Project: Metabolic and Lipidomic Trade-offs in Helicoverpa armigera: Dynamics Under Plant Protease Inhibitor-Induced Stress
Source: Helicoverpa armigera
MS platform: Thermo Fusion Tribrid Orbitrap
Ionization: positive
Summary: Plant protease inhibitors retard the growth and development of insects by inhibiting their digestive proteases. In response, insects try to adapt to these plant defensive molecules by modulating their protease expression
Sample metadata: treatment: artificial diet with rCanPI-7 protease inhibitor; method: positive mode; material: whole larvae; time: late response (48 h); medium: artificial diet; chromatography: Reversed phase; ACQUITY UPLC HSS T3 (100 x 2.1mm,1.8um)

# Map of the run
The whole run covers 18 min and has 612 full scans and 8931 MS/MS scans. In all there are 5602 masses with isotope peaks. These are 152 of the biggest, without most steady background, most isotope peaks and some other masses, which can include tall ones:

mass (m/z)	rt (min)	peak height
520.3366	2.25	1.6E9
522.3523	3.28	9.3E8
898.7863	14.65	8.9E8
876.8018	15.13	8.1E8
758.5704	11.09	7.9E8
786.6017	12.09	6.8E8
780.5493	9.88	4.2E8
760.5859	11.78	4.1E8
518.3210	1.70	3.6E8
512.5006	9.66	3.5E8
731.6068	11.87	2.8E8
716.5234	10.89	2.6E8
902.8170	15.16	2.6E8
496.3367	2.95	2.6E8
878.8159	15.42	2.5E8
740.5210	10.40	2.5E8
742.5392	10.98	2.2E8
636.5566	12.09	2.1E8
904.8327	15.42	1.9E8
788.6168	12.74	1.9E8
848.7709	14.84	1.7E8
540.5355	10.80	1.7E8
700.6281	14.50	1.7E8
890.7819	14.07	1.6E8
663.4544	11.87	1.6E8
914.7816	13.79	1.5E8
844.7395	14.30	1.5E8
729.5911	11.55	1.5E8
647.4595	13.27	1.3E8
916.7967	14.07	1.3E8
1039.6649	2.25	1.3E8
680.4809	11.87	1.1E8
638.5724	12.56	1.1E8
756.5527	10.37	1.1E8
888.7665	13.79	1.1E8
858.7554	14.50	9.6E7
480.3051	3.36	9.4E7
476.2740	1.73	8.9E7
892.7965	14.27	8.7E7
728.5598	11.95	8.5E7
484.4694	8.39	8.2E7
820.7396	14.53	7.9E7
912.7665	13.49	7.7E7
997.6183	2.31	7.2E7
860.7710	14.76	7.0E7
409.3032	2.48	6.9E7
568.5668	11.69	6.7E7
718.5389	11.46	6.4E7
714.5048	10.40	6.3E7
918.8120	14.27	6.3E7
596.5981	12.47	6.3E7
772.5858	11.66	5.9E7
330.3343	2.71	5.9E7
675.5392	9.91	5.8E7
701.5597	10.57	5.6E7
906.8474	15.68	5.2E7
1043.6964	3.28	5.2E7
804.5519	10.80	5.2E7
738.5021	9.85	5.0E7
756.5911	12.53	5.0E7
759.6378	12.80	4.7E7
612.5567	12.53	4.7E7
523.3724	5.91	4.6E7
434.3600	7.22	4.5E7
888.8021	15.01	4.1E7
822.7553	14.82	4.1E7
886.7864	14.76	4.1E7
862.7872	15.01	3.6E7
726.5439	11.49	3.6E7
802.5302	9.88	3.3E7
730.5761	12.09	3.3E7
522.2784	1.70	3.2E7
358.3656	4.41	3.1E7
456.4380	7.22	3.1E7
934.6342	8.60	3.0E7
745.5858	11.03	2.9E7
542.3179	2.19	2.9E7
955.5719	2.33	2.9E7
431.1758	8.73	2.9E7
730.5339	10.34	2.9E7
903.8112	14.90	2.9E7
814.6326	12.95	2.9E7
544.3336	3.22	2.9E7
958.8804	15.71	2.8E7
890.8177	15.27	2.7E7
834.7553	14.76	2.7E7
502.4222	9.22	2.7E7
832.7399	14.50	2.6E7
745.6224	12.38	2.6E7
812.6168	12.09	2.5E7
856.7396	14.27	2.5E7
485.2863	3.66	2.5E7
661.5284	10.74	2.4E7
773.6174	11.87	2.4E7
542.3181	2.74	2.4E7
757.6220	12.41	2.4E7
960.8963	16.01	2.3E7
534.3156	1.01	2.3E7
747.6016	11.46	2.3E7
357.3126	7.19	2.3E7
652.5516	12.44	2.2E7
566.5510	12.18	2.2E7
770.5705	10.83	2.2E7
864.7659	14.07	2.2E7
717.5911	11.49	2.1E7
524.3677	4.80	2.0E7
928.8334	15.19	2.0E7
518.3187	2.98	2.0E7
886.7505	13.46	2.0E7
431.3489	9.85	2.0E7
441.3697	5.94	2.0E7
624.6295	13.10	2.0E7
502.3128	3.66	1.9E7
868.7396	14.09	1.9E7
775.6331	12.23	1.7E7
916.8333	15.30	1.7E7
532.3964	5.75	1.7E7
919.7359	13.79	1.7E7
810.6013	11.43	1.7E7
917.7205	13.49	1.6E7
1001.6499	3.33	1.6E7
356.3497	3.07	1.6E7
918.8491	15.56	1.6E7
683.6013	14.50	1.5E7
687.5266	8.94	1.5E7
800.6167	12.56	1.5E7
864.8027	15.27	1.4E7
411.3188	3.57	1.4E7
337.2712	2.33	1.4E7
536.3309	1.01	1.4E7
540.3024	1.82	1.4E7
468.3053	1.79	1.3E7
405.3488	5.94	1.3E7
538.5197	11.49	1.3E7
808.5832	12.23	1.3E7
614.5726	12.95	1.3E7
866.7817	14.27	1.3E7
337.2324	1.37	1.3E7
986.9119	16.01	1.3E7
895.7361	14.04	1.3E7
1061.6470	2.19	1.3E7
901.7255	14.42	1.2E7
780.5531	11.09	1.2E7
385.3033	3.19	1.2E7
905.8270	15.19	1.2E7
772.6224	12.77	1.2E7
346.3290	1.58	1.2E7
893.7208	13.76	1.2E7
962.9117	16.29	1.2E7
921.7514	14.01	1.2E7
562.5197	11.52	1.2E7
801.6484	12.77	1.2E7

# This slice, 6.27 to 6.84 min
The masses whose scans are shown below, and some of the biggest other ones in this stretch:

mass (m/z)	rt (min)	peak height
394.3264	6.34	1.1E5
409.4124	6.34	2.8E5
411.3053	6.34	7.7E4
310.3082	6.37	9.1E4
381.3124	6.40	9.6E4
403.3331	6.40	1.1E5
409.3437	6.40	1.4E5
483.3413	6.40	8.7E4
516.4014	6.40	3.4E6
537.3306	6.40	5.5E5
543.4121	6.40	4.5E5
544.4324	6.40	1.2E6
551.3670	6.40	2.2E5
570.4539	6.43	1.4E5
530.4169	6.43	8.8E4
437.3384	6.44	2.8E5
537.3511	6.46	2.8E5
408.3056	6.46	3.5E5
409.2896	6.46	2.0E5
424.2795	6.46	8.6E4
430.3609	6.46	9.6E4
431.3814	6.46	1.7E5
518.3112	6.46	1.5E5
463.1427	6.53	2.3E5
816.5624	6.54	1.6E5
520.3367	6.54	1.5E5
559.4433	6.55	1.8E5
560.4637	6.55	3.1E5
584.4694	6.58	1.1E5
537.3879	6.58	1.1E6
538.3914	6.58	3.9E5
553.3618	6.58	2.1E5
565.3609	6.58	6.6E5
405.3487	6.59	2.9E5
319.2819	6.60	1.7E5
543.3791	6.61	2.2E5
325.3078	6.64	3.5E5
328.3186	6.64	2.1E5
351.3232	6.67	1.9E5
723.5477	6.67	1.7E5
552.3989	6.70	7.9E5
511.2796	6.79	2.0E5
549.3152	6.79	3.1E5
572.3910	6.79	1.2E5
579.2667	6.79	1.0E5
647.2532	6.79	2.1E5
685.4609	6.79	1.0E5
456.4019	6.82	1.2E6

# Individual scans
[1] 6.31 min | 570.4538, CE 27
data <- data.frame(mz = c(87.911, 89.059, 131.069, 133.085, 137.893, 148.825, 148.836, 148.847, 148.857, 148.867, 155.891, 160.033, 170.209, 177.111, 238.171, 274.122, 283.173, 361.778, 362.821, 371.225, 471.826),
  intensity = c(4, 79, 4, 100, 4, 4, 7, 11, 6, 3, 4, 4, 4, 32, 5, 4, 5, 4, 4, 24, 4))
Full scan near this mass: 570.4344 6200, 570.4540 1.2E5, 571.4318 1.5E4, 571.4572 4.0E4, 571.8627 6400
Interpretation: Likely formula C29H60O9 ([M+NH4]+, ion C29H64NO9+).
Structure candidates for C29H60O9 [M+NH4]+, most likely first:
  CCCCCCCCCCCC(C)OCCOCCOCCOCCOCCOCCOCCOCCO 0.26
  CCCCCCCCCCCCCOCCOCCOCCOCCOCCOCCOCCOCCO 0.14
  CCCCCCCCCCC(CC)OCCOCCOCCOCCOCCOCCOCCOCCO (in silico) 0.04
  CCCCCCC(CCCCCC)OCCOCCOCCOCCOCCOCCOCCOCCO (in silico) 0.03
  not listed 0.53
Fragment ions:
  m/z 89.059 C4H9O2+
  m/z 133.085 C6H13O3+
  m/z 177.111 C8H17O4+
  m/z 283.173 C12H27O7+
  m/z 371.225 C16H35O9+

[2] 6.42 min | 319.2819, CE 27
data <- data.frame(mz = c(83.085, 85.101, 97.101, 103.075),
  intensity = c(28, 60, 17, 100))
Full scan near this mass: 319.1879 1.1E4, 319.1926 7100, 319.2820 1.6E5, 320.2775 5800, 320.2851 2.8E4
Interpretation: Likely formula C18H38O4 ([M+H]+, ion C18H39O4+).
Structure candidates for C18H38O4 [M+H]+, most likely first:
  1-[2-[2-(2-methoxyethoxy)ethoxy]ethoxy]undecane, CCCCCCCCCCCOCCOCCOCCOC 0.11
  not listed 0.89
Fragment ions:
  m/z 83.085 C6H11+
  m/z 85.101 C6H13+
  m/z 97.101 C7H13+
  m/z 103.075 C5H11O2+

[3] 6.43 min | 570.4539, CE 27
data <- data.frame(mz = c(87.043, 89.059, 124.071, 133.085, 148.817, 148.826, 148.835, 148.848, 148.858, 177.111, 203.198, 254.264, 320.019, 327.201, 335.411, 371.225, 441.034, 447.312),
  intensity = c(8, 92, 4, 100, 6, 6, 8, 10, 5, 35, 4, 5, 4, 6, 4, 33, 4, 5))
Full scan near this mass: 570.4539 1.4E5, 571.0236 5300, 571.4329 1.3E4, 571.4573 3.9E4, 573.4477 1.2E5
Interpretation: Likely formula C29H60O9 ([M+NH4]+, ion C29H64NO9+).
Structure candidates for C29H60O9 [M+NH4]+, most likely first:
  CCCCCCCCCCCC(C)OCCOCCOCCOCCOCCOCCOCCOCCO 0.26
  CCCCCCCCCCCCCOCCOCCOCCOCCOCCOCCOCCOCCO 0.14
  CCCCCCCCCCC(CC)OCCOCCOCCOCCOCCOCCOCCOCCO (in silico) 0.04
  CCCCCCC(CCCCCC)OCCOCCOCCOCCOCCOCCOCCOCCO (in silico) 0.03
  not listed 0.53
Fragment ions:
  m/z 87.043 C4H7O2+
  m/z 89.059 C4H9O2+
  m/z 133.085 C6H13O3+
  m/z 177.111 C8H17O4+
  m/z 203.198 C12H27O2+
  m/z 327.201 C14H31O8+
  m/z 371.225 C16H35O9+

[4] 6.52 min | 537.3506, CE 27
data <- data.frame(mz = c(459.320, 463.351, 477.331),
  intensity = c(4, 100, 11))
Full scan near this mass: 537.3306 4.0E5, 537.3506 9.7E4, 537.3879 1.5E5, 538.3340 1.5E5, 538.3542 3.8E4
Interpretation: Likely formula C32H50O5 ([M+Na]+, ion C32H50NaO5+). Another ion of the same compound would help confirm this. The spectrum may be mixed.
Fragment ions:
  m/z 463.351 C30H48NaO2+ (C2H2O3 lost)
  m/z 477.331 C30H46NaO3+ (C2H4O2 lost)

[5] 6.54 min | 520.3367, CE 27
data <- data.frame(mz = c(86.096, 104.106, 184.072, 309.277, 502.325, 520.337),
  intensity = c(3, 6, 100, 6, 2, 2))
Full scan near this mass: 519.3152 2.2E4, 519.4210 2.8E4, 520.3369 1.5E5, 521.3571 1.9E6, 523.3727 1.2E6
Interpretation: Fragments are those of a lysophosphatidylcholine. Mass fits LPC 18:2, C26H50NO7P, as [M+H]+.
Fragment ions:
  m/z 104.106 C5H14NO+
  m/z 184.072 C5H15NO4P+
  m/z 309.277 C20H37O2+
  m/z 520.337 precursor

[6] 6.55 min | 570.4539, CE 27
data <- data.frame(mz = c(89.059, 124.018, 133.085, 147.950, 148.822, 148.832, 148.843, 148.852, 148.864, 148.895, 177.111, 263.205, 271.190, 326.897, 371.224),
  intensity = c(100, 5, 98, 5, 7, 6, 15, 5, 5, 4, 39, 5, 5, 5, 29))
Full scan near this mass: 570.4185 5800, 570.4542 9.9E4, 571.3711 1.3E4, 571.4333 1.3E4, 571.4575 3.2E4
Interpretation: Likely formula C29H60O9 ([M+NH4]+, ion C29H64NO9+).
Structure candidates for C29H60O9 [M+NH4]+, most likely first:
  CCCCCCCCCCCC(C)OCCOCCOCCOCCOCCOCCOCCOCCO 0.26
  CCCCCCCCCCCCCOCCOCCOCCOCCOCCOCCOCCOCCO 0.14
  CCCCCCCCCCC(CC)OCCOCCOCCOCCOCCOCCOCCOCCO (in silico) 0.04
  CCCCCCC(CCCCCC)OCCOCCOCCOCCOCCOCCOCCOCCO (in silico) 0.03
  not listed 0.53
Fragment ions:
  m/z 89.059 C4H9O2+
  m/z 133.085 C6H13O3+
  m/z 177.111 C8H17O4+
  m/z 271.190 C15H27O4+
  m/z 371.224 C16H35O9+

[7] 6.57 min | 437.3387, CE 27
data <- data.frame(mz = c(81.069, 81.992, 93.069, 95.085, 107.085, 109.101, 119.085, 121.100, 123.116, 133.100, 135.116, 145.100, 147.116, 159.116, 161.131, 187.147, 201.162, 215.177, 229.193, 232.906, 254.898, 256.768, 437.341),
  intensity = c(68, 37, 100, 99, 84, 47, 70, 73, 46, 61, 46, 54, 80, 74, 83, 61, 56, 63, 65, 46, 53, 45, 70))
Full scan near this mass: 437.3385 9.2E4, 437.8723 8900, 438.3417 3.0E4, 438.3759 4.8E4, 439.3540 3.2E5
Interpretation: Ion formula probably C30H45O2+.
Fragment ions:
  m/z 81.069 C6H9+
  m/z 93.069 C7H9+
  m/z 95.085 C7H11+
  m/z 107.085 C8H11+
  m/z 109.101 C8H13+
  m/z 119.085 C9H11+
  m/z 121.100 C9H13+
  m/z 123.116 C9H15+
  m/z 133.100 C10H13+
  m/z 135.116 C10H15+
  m/z 145.100 C11H13+
  m/z 147.116 C11H15+
  m/z 159.116 C12H15+
  m/z 161.131 C12H17+
  m/z 187.147 C14H19+
  m/z 201.162 C15H21+
  m/z 215.177 C16H23+
  m/z 229.193 C17H25+
  m/z 437.341 precursor

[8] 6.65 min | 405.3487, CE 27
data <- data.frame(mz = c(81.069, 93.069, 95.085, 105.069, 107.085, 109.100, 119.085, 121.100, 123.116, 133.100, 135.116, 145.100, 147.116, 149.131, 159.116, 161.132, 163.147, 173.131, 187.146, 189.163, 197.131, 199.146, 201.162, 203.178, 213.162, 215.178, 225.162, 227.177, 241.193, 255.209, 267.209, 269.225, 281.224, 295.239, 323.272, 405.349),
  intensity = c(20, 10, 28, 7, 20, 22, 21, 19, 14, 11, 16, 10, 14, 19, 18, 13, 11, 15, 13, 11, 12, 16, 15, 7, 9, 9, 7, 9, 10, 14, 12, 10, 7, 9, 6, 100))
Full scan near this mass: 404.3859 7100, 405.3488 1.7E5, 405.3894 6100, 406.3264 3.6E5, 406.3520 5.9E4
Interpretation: The ion is C30H45+.
Fragment ions:
  m/z 81.069 C6H9+
  m/z 93.069 C7H9+
  m/z 95.085 C7H11+
  m/z 105.069 C8H9+
  m/z 107.085 C8H11+
  m/z 109.100 C8H13+
  m/z 119.085 C9H11+
  m/z 121.100 C9H13+
  m/z 123.116 C9H15+
  m/z 133.100 C10H13+
  m/z 135.116 C10H15+
  m/z 145.100 C11H13+
  m/z 147.116 C11H15+
  m/z 149.131 C11H17+
  m/z 159.116 C12H15+
  m/z 161.132 C12H17+
  m/z 163.147 C12H19+
  m/z 173.131 C13H17+
  m/z 187.146 C14H19+
  m/z 189.163 C14H21+
  m/z 197.131 C15H17+
  m/z 199.146 C15H19+
  m/z 201.162 C15H21+
  m/z 203.178 C15H23+
  m/z 213.162 C16H21+
  m/z 215.178 C16H23+
  m/z 225.162 C17H21+
  m/z 227.177 C17H23+
  m/z 241.193 C18H25+
  m/z 255.209 C19H27+
  m/z 267.209 C20H27+
  m/z 269.225 C20H29+
  m/z 281.224 C21H29+
  m/z 295.239 C22H31+
  m/z 323.272 C24H35+ (C6H10 lost)
  m/z 405.349 precursor

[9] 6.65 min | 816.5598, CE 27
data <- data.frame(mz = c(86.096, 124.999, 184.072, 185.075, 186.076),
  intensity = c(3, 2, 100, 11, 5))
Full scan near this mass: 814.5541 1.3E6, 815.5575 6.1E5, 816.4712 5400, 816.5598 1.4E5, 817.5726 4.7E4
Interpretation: Ion formula probably C44H81NO10P+. The selected precursor is its M+2 isotope peak.

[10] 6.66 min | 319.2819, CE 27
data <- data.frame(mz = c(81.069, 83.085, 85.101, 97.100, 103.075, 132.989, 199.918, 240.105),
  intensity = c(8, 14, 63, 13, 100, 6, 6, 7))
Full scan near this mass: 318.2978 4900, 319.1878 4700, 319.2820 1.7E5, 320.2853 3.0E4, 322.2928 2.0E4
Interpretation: Likely formula C18H38O4 ([M+H]+, ion C18H39O4+).
Structure candidates for C18H38O4 [M+H]+, most likely first:
  1-[2-[2-(2-methoxyethoxy)ethoxy]ethoxy]undecane, CCCCCCCCCCCOCCOCCOCCOC 0.11
  not listed 0.89
Fragment ions:
  m/z 81.069 C6H9+
  m/z 83.085 C6H11+
  m/z 85.101 C6H13+
  m/z 97.100 C7H13+
  m/z 103.075 C5H11O2+

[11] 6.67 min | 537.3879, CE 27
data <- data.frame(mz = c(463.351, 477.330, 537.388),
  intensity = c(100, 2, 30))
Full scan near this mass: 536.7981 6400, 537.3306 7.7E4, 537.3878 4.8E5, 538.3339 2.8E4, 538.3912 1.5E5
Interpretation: Ion formula probably C33H54NaO4+.

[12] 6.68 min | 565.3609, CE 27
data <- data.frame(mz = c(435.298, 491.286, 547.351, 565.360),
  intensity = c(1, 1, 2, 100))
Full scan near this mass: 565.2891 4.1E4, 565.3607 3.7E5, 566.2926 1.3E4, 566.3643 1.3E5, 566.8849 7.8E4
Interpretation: Likely formula C29H54N2O5S ([M+Na]+, ion C29H54N2NaO5S+). Class: Fatty Acyls. Another ion of the same compound would help confirm this.
Fragment ions:
  m/z 491.286 C25H44N2NaO4S+ (C4H10O lost)
  m/z 547.351 C29H52N2NaO4S+ (H2O lost)
  m/z 565.360 precursor

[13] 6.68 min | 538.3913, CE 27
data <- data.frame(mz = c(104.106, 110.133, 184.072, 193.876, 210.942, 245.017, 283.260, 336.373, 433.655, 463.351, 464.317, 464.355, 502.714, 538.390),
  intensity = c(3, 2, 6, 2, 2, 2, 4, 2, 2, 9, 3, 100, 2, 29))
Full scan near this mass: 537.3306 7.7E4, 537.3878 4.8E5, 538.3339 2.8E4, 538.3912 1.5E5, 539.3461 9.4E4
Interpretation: The ion is C32H53NNaO4+. Another ion of the same compound would help confirm this.

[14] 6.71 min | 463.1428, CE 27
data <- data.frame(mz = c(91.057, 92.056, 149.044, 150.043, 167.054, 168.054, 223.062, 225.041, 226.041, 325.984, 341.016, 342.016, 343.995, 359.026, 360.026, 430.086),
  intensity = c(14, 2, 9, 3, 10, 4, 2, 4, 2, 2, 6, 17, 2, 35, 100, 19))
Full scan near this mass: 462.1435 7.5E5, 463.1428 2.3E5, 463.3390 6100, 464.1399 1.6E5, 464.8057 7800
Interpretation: Likely siloxane background ion. A better scan would help confirm this.

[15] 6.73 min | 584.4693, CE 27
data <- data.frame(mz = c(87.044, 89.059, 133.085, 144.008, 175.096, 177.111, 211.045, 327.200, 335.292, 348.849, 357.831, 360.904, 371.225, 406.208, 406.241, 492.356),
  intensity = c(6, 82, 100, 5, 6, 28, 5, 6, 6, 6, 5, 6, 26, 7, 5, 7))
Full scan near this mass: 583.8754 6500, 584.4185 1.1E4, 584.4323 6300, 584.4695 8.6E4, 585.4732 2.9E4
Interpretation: Tentatively CCCCCCCCCCCCCCOCCOCCOCCOCCOCCOCCOCCOCCO or a related isomer (C30H62O9, [M+NH4]+).
Fragment ions:
  m/z 87.044 C4H7O2+
  m/z 89.059 C4H9O2+
  m/z 133.085 C6H13O3+
  m/z 175.096 C8H15O4+
  m/z 177.111 C8H17O4+
  m/z 211.045 C6H11O8+
  m/z 327.200 C14H31O8+
  m/z 371.225 C16H35O9+

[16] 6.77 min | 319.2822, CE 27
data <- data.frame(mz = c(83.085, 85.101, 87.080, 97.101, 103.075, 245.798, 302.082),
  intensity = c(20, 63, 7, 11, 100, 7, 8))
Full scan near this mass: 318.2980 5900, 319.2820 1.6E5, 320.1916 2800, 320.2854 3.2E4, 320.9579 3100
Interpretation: Likely formula C18H38O4 ([M+H]+, ion C18H39O4+).
Structure candidates for C18H38O4 [M+H]+, most likely first:
  1-[2-[2-(2-methoxyethoxy)ethoxy]ethoxy]undecane, CCCCCCCCCCCOCCOCCOCCOC 0.11
  not listed 0.89
Fragment ions:
  m/z 83.085 C6H11+
  m/z 85.101 C6H13+
  m/z 87.080 C5H11O+
  m/z 97.101 C7H13+
  m/z 103.075 C5H11O2+

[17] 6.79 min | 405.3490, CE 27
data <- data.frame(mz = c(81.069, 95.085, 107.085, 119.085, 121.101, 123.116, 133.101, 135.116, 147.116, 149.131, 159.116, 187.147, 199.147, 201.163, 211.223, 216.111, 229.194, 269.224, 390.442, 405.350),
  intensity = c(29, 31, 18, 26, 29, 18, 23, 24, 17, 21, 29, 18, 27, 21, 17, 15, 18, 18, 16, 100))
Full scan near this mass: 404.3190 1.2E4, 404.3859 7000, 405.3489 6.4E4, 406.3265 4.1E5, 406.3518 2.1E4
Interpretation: The ion is C30H45+. A better scan would help confirm this.
Structure candidates for C30H48O2 [M+H-2H2O]+, most likely first:
  Ganodermadiol, CC(=CCCC(C)C1CCC2(C)C3=CCC4C(C)(CCC(O)C4(C)C)C3=CCC12C)CO 0.10
  not listed 0.90
Fragment ions:
  m/z 81.069 C6H9+
  m/z 95.085 C7H11+
  m/z 107.085 C8H11+
  m/z 119.085 C9H11+
  m/z 121.101 C9H13+
  m/z 123.116 C9H15+
  m/z 133.101 C10H13+
  m/z 135.116 C10H15+
  m/z 147.116 C11H15+
  m/z 149.131 C11H17+
  m/z 159.116 C12H15+
  m/z 187.147 C14H19+
  m/z 199.147 C15H19+
  m/z 201.163 C15H21+
  m/z 229.194 C17H25+
  m/z 269.224 C20H29+
  m/z 405.350 precursor

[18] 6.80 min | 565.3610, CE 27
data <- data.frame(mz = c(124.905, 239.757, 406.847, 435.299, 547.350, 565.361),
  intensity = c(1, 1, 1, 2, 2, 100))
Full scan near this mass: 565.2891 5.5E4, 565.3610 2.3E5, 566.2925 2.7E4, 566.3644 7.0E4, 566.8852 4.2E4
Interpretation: Likely formula C29H54N2O5S ([M+Na]+, ion C29H54N2NaO5S+). Another ion of the same compound would help confirm this.
Fragment ions:
  m/z 547.350 C29H52N2NaO4S+ (H2O lost)
  m/z 565.361 precursor

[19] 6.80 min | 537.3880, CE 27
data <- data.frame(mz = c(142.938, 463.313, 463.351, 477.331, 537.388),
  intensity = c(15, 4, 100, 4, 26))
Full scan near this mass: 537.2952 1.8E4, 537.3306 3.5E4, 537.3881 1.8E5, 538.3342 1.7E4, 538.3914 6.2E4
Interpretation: Ion formula probably C33H54NaO4+.

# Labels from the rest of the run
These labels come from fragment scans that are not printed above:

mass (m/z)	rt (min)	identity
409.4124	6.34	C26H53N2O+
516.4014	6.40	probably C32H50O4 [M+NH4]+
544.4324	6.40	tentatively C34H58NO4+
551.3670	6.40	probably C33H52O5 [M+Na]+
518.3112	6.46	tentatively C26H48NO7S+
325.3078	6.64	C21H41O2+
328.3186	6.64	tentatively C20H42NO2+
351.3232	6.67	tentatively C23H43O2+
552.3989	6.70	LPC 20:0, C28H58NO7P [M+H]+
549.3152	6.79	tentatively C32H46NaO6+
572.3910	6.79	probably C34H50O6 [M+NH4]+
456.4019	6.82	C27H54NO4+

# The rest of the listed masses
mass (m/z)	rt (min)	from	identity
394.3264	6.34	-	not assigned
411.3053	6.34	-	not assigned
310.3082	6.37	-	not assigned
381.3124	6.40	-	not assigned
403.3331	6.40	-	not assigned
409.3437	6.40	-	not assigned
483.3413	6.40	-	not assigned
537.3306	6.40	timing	probably [M+K]+ of the molecule that gives 516.4014 (C32H50O4)
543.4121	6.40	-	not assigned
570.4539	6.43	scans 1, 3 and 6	probably C29H60O9 [M+NH4]+
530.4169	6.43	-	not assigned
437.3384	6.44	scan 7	tentatively C30H45O2+
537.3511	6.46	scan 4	probably C32H50O5 [M+Na]+ (the spectrum may be mixed)
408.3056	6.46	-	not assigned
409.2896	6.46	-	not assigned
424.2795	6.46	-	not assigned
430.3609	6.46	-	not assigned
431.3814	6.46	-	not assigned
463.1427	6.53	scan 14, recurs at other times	probably a siloxane background ion (perhaps background, or a peak's tail)
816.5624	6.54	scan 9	perhaps an isotope peak of C44H81NO10P+
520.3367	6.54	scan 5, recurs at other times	LPC 18:2, C26H50NO7P [M+H]+ (perhaps background, or a peak's tail)
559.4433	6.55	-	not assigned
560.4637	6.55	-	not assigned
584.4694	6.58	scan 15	tentatively CCCCCCCCCCCCCCOCCOCCOCCOCCOCCOCCOCCOCCO or an isomer, C30H62O9 [M+NH4]+, usually a lab contaminant
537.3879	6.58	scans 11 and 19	tentatively C33H54NaO4+
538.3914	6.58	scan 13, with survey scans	probably an isotope peak of 537.3879, and not the ion that its scan alone suggests
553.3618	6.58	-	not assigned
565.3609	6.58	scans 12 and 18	probably C29H54N2O5S [M+Na]+
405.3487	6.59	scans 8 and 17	C30H45+
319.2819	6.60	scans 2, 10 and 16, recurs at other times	probably C18H38O4 [M+H]+ (perhaps background, or a peak's tail)
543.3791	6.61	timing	probably [M+H]+ of the molecule that gives 565.3609 (C29H54N2O5S)
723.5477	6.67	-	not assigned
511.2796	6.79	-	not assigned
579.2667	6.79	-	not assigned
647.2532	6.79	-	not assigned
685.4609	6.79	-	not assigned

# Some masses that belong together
- At 6.40 min, 2 masses probably come from one molecule, C32H50O4: 516.4014 [M+NH4]+ and 537.3306 [M+K]+.
- At 6.58 min, 2 masses probably come from one molecule, C29H54N2O5S: 565.3609 [M+Na]+ and 543.3791 [M+H]+.